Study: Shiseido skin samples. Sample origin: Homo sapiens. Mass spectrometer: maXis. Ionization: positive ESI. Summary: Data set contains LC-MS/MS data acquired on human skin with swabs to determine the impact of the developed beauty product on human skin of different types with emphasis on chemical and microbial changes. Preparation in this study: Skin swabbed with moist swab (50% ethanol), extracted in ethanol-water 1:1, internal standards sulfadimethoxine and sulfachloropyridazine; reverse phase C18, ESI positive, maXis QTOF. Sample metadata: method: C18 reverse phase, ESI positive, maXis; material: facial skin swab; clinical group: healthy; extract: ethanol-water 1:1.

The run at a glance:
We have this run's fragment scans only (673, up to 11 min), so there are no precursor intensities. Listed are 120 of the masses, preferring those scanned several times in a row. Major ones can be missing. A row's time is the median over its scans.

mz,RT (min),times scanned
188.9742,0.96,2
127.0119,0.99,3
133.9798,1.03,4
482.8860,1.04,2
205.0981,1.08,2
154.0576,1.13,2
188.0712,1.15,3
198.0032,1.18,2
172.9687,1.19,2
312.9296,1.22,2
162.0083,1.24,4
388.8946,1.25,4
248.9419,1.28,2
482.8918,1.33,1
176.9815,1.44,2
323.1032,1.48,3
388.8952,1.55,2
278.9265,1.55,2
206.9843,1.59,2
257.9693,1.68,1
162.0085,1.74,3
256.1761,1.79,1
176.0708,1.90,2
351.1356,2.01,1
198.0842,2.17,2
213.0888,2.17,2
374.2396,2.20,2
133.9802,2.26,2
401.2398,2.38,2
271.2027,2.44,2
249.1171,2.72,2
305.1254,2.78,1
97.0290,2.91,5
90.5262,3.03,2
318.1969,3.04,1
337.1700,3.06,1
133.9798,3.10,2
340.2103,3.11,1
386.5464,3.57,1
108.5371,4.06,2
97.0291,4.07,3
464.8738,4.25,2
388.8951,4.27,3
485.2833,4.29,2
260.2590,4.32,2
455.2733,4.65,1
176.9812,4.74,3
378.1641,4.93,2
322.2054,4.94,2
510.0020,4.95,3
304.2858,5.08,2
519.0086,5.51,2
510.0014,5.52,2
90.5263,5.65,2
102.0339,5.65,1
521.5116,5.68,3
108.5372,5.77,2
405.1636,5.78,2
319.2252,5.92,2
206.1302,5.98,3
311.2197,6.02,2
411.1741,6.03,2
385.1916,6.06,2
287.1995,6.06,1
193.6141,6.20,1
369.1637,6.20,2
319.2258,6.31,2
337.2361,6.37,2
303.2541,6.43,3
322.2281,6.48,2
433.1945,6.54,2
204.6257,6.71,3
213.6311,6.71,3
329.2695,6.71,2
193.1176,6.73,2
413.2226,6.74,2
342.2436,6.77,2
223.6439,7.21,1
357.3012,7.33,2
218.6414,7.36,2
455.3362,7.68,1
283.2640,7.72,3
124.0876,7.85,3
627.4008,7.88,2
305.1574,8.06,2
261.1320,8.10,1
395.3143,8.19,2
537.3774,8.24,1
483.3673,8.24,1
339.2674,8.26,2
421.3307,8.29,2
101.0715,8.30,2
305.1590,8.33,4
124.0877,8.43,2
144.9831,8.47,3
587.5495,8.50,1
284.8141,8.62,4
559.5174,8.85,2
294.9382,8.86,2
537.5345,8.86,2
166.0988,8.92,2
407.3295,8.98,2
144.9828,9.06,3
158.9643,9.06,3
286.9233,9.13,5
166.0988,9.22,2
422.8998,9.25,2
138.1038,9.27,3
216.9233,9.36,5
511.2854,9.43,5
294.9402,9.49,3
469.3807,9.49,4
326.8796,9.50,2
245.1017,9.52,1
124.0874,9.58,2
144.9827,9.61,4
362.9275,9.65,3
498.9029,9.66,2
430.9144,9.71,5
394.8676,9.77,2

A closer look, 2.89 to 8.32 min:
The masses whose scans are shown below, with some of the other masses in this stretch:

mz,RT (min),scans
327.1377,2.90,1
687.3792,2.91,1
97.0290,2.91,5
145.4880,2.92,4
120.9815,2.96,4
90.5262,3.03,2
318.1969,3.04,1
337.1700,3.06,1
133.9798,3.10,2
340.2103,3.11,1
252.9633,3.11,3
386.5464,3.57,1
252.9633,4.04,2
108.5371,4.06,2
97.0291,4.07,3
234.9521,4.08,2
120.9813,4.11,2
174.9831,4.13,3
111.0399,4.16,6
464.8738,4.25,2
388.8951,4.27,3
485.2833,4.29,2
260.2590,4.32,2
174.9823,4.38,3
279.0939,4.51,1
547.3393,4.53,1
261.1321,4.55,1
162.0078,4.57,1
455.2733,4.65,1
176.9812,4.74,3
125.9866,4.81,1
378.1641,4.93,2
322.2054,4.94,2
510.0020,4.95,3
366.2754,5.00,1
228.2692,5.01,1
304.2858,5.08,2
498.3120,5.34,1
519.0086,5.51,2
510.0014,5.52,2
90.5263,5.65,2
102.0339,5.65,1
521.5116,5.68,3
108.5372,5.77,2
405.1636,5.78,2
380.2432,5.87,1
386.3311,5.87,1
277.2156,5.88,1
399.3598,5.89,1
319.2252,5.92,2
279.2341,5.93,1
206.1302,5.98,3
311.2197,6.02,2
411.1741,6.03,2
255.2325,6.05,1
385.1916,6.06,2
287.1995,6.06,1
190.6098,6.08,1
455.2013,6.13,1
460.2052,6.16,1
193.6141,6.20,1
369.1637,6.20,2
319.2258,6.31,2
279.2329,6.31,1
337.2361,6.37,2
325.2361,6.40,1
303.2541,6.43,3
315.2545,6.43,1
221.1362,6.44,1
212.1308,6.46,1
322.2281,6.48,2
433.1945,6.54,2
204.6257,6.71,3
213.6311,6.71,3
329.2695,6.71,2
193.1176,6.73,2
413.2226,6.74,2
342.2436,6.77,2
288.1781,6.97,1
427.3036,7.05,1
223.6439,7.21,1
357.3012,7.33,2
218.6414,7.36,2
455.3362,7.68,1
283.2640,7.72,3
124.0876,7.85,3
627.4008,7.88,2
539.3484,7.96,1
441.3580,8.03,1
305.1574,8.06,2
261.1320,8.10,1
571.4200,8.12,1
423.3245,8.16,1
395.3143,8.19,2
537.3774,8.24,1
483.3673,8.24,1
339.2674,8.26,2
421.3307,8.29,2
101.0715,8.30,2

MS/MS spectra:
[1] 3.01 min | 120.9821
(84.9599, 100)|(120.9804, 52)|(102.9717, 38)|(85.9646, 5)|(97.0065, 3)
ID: Precursor loses H2O to 102.9717, 2 H2O to 84.9599.

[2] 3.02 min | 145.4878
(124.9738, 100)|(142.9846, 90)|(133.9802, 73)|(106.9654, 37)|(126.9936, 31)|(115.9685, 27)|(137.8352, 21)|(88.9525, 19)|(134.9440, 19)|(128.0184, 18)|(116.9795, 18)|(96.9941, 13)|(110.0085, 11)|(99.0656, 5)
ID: Reads as inorganic or metal-containing ion.

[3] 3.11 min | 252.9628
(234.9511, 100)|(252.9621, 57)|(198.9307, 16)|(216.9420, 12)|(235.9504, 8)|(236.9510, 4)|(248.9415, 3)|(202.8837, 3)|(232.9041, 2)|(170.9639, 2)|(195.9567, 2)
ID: Reads as inorganic or metal-containing ion.

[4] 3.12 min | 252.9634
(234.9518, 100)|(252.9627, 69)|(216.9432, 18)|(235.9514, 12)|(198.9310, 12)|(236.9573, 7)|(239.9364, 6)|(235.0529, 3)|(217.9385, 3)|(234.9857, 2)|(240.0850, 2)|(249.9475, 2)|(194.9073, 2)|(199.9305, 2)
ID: Reads as inorganic or metal-containing ion.

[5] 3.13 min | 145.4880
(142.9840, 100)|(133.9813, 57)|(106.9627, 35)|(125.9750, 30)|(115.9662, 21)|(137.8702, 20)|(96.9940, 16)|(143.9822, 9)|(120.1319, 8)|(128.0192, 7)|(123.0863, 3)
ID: Reads as inorganic or metal-containing ion.

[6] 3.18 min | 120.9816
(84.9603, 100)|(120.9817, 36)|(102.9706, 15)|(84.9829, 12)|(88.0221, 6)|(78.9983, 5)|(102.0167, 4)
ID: Reads as inorganic or metal-containing ion. A better scan would help confirm this.

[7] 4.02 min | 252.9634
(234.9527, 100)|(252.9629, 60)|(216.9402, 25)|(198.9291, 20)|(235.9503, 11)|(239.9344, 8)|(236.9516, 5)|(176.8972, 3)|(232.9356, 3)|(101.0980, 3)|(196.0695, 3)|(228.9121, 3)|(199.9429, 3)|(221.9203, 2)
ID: Reads as inorganic or metal-containing ion.

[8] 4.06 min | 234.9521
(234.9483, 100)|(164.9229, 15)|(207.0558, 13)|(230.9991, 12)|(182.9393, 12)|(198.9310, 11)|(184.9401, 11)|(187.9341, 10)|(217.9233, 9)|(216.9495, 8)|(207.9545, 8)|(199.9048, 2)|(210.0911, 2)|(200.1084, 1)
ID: Reads as inorganic or metal-containing ion. A better scan would help confirm this.

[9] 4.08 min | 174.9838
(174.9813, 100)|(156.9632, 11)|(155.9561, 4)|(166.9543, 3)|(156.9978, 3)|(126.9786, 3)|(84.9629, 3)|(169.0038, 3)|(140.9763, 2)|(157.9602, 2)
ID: Reads as inorganic or metal-containing ion. A better scan would help confirm this.

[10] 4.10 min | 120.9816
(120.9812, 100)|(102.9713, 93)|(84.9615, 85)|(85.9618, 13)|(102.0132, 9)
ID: Reads as inorganic or metal-containing ion. A better scan would help confirm this.

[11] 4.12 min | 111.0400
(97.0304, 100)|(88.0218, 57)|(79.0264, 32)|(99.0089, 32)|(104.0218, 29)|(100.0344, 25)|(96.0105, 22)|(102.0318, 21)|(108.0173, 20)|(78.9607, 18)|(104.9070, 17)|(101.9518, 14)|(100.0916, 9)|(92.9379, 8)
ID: No confident match or formula.

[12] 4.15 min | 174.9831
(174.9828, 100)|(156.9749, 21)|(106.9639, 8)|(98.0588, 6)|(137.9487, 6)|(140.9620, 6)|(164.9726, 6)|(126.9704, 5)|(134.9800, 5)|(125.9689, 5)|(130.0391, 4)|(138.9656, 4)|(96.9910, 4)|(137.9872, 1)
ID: Reads as inorganic or metal-containing ion. A better scan would help confirm this.

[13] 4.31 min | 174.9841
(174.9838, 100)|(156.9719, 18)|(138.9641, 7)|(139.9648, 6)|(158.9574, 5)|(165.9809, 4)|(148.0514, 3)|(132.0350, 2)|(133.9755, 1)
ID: Reads as inorganic or metal-containing ion. A better scan would help confirm this.

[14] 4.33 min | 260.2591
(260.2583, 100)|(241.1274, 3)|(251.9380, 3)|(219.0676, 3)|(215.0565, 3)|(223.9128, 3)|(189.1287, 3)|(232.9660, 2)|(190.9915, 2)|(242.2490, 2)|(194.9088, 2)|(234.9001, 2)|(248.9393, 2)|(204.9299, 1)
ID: The ion is C15H34NO2+. A better scan would help confirm this.

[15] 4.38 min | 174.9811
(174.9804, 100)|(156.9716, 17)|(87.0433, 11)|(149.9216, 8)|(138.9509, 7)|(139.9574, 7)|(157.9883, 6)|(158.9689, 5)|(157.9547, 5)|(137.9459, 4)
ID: Reads as inorganic or metal-containing ion.

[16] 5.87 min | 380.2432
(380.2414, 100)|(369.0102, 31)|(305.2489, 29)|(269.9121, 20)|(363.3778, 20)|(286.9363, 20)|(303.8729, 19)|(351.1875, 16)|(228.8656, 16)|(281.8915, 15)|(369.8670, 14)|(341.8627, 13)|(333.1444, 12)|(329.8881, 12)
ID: Tentative composition C19H35NNaO5+. Another ion of the same compound would help confirm this. Some main peaks are unassigned, so the spectrum may be mixed.

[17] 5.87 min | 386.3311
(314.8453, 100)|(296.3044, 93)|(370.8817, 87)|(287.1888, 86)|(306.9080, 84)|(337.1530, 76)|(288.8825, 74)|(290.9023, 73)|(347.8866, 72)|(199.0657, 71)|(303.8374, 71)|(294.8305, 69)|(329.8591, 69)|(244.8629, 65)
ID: Tentative composition C22H44NO4+. A better scan would help confirm this. Some main peaks are unassigned, so the spectrum may be mixed.

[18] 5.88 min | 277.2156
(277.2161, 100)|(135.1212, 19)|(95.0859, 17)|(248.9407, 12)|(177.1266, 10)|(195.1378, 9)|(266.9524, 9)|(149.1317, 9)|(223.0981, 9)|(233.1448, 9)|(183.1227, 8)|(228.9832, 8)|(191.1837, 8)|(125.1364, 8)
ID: Tentative composition C18H29O2+.

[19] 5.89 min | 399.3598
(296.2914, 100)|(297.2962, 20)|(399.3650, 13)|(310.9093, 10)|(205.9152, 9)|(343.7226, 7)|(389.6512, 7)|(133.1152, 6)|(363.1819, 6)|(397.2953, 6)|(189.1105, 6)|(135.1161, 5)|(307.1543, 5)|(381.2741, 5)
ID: Tentative composition C23H47N2O3+. Some main peaks are unassigned, so the spectrum may be mixed.

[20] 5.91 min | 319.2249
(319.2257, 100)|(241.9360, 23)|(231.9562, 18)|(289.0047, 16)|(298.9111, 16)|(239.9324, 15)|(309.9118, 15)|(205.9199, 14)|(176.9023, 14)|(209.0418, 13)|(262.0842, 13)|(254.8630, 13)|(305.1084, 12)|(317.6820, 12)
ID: Tentative composition C20H31O3+. A better scan would help confirm this. Some main peaks are unassigned, so the spectrum may be mixed.

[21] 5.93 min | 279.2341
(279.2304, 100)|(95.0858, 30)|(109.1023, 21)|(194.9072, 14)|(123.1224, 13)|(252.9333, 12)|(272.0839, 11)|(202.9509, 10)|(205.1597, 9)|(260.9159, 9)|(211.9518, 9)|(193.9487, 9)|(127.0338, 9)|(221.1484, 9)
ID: Tentative composition C18H31O2+.

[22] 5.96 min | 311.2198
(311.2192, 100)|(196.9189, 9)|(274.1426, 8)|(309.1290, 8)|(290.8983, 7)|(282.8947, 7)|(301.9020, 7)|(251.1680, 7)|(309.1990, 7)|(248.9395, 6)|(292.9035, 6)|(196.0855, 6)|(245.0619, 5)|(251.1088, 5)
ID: Tentative composition C16H32NaO4+. Another ion of the same compound would help confirm this.

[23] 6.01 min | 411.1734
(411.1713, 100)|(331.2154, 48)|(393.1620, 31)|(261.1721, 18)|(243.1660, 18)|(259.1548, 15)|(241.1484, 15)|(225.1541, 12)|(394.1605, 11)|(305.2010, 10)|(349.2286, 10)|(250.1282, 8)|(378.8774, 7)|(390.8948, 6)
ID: Ranked ion formulas (unconfirmed): C23H27N2O3S+ 0.25. Precursor loses H2O to 393.1620, SO3 to 331.2154.

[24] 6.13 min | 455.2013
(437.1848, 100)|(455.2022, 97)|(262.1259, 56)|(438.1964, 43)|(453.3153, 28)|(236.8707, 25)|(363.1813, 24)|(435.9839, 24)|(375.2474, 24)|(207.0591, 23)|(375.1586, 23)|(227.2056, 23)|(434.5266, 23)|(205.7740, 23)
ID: Precursor loses SO3 to 375.2474.

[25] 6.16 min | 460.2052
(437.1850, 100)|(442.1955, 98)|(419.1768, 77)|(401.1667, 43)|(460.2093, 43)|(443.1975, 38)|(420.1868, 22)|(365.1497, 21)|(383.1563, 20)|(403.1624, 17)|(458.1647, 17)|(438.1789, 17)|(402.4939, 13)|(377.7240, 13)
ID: Precursor loses H2O to 442.1955.

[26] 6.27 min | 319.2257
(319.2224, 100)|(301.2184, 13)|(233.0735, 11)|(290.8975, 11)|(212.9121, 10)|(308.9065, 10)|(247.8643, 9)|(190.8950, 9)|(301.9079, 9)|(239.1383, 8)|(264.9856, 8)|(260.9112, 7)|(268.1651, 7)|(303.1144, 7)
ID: The ion is C18H32NaO3+. Another ion of the same compound would help confirm this.

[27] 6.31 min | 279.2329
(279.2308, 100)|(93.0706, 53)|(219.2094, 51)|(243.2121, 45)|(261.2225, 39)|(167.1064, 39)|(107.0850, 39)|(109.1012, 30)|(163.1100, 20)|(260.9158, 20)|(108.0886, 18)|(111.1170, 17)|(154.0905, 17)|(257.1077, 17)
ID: The ion is C18H31O2+.
Assigned peaks:
- 279.2308 precursor
- 261.2225 C18H29O+ loss of H2O
- 243.2121 C18H27+ loss of 2 H2O
- 219.2094 C16H27+ loss of C2H4O2
- 167.1064 C10H15O2+
- 163.1100 C11H15O+
- 111.1170 C8H15+
- 109.1012 C8H13+
- 107.0850 C8H11+
- 93.0706 C7H9+

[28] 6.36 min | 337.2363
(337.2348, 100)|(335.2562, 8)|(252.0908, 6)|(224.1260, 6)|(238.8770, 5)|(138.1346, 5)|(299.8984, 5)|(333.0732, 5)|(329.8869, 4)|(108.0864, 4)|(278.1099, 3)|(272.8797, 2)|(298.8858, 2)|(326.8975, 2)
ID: Tentative composition C20H33O4+. A better scan would help confirm this.

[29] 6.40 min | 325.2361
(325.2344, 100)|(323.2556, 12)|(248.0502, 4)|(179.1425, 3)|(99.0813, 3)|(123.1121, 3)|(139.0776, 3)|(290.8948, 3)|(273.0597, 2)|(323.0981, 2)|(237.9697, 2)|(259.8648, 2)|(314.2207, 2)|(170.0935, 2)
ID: Tentative composition C17H34NaO4+. Another ion of the same compound would help confirm this.

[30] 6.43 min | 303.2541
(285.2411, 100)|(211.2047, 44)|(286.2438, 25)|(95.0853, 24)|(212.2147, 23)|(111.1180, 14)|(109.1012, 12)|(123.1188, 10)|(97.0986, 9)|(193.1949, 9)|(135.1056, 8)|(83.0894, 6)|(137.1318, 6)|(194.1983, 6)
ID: Tentative: MG 14:0 (C17H34O4, [M+H]+). Compound class: monoacylglycerol.
Assigned peaks:
- 285.2411 C17H33O3+ loss of H2O
- 211.2047 C14H27O+ loss of C3H8O3
- 193.1949 C14H25+
- 137.1318 C10H17+
- 123.1188 C9H15+
- 111.1180 C8H15+
- 109.1012 C8H13+
- 95.0853 C7H11+

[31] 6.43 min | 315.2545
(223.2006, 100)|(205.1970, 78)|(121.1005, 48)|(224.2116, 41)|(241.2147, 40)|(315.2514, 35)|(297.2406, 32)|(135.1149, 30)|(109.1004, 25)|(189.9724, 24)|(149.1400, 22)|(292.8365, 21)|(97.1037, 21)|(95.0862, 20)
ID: The ion is C18H35O4+.

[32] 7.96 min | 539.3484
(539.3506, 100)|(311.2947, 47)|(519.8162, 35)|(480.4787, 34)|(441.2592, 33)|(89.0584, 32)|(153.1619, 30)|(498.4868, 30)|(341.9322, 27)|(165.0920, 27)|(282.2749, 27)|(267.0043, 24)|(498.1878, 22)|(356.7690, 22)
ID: Unknown.

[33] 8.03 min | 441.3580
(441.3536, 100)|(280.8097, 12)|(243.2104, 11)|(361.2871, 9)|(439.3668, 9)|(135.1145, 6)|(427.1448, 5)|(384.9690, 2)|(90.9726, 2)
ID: The ion is C24H50NaO5+. Another ion of the same compound would help confirm this.

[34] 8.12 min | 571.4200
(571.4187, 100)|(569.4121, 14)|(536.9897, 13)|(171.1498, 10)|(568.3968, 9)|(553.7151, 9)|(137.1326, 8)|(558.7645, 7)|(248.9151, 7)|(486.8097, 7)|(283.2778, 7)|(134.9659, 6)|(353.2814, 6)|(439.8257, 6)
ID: Tentative composition C30H60NaO8+. Another ion of the same compound would help confirm this.

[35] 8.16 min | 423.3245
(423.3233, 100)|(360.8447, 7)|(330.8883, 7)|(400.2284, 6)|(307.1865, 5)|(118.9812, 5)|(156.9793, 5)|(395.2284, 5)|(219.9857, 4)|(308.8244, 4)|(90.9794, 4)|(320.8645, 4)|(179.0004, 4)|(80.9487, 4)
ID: Tentative composition C27H44NaO2+. Another ion of the same compound would help confirm this.

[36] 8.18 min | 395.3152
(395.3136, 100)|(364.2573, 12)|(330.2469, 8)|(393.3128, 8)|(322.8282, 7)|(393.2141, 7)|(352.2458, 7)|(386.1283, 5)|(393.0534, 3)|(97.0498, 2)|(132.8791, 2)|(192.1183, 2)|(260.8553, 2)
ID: Tentative composition C24H43O4+. A better scan would help confirm this.

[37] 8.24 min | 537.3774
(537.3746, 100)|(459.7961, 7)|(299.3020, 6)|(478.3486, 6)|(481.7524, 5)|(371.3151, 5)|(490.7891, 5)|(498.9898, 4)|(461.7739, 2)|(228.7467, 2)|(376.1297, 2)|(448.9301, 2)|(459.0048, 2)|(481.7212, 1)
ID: The ion is C29H54NaO7+. Another ion of the same compound would help confirm this.

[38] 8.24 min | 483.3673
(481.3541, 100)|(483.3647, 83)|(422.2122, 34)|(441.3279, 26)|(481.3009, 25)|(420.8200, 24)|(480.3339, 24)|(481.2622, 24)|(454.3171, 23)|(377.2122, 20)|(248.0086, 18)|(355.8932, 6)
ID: Tentative composition C26H52NaO6+. Another ion of the same compound would help confirm this.

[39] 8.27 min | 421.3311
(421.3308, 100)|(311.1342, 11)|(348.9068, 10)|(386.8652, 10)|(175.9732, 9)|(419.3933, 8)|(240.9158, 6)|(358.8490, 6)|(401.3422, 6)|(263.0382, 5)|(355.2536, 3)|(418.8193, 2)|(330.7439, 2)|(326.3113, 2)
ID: Tentative composition C24H46NaO4+. Another ion of the same compound would help confirm this.

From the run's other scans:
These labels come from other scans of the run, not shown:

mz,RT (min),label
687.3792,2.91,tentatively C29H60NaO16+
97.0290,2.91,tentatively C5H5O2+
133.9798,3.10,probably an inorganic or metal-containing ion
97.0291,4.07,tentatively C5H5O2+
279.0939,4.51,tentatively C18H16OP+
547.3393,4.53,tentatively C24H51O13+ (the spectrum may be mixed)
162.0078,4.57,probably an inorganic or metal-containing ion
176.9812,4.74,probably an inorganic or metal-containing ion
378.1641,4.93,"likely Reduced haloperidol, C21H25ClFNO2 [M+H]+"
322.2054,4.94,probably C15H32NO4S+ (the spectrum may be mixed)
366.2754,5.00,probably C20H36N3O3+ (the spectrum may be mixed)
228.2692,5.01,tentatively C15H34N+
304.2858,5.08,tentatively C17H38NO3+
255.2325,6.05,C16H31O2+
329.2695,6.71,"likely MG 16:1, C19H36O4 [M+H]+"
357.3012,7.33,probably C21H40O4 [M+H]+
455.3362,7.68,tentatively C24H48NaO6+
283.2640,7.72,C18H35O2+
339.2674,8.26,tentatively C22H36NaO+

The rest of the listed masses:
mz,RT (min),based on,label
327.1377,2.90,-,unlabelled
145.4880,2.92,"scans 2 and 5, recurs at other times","probably an inorganic or metal-containing ion (perhaps background, or a peak's tail)"
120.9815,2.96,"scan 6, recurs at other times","probably an inorganic or metal-containing ion (perhaps background, or a peak's tail)"
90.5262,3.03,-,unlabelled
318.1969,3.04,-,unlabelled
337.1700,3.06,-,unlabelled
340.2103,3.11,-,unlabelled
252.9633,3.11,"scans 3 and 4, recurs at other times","probably an inorganic or metal-containing ion (perhaps background, or a peak's tail)"
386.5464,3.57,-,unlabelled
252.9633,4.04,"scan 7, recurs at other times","probably an inorganic or metal-containing ion (perhaps background, or a peak's tail)"
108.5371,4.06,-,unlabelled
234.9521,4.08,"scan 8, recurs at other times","probably an inorganic or metal-containing ion (perhaps background, or a peak's tail)"
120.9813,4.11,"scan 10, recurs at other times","probably an inorganic or metal-containing ion (perhaps background, or a peak's tail)"
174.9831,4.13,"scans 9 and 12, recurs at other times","probably an inorganic or metal-containing ion (perhaps background, or a peak's tail)"
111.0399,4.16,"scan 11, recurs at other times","unlabelled (perhaps background, or a peak's tail)"
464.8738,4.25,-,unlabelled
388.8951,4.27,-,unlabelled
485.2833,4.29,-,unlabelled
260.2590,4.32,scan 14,probably C15H34NO2+
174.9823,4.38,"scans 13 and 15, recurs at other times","probably an inorganic or metal-containing ion (perhaps background, or a peak's tail)"
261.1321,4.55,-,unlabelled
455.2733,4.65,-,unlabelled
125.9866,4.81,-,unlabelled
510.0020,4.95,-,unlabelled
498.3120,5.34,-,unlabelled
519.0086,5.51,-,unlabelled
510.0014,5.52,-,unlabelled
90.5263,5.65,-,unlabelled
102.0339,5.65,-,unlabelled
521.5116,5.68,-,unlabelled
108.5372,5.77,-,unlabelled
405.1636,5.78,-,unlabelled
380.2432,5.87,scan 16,tentatively C19H35NNaO5+ (the spectrum may be mixed)
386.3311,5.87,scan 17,tentatively C22H44NO4+ (the spectrum may be mixed)
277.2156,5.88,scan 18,tentatively C18H29O2+
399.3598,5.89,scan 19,tentatively C23H47N2O3+ (the spectrum may be mixed)
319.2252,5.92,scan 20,tentatively C20H31O3+ (the spectrum may be mixed)
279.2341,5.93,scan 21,tentatively C18H31O2+
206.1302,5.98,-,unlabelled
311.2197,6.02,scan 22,tentatively C16H32NaO4+
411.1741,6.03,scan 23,unlabelled
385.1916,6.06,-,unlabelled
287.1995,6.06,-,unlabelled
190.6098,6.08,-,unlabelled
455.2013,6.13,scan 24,unlabelled
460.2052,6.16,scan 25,unlabelled
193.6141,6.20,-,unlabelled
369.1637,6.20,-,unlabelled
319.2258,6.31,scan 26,probably C18H32NaO3+
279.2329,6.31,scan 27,C18H31O2+
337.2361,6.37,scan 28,tentatively C20H33O4+
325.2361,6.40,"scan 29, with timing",probably [M+Na]+ of the molecule that gives 303.2541 (tentatively MG 14:0 or an isomer)
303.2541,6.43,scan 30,"tentatively MG 14:0 or an isomer, C17H34O4 [M+H]+"
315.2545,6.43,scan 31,probably C18H35O4+
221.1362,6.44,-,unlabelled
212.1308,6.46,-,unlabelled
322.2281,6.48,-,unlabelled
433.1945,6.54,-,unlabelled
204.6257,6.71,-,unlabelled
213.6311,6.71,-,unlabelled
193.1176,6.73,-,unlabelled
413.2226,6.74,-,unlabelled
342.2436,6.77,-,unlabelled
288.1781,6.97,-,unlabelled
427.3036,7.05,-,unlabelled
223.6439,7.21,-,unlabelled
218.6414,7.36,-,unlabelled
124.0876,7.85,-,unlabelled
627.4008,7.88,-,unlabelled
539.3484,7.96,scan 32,unlabelled
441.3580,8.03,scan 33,probably C24H50NaO5+
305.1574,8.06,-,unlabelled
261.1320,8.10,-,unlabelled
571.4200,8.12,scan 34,tentatively C30H60NaO8+
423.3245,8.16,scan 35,tentatively C27H44NaO2+
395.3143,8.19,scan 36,tentatively C24H43O4+
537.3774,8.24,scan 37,probably C29H54NaO7+
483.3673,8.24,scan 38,tentatively C26H52NaO6+
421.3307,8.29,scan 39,tentatively C24H46NaO4+
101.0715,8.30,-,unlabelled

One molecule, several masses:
- At 6.43 min, 2 masses probably come from one molecule, tentatively MG 14:0 or an isomer (C17H34O4): 303.2541 [M+H]+ and 325.2361 [M+Na]+.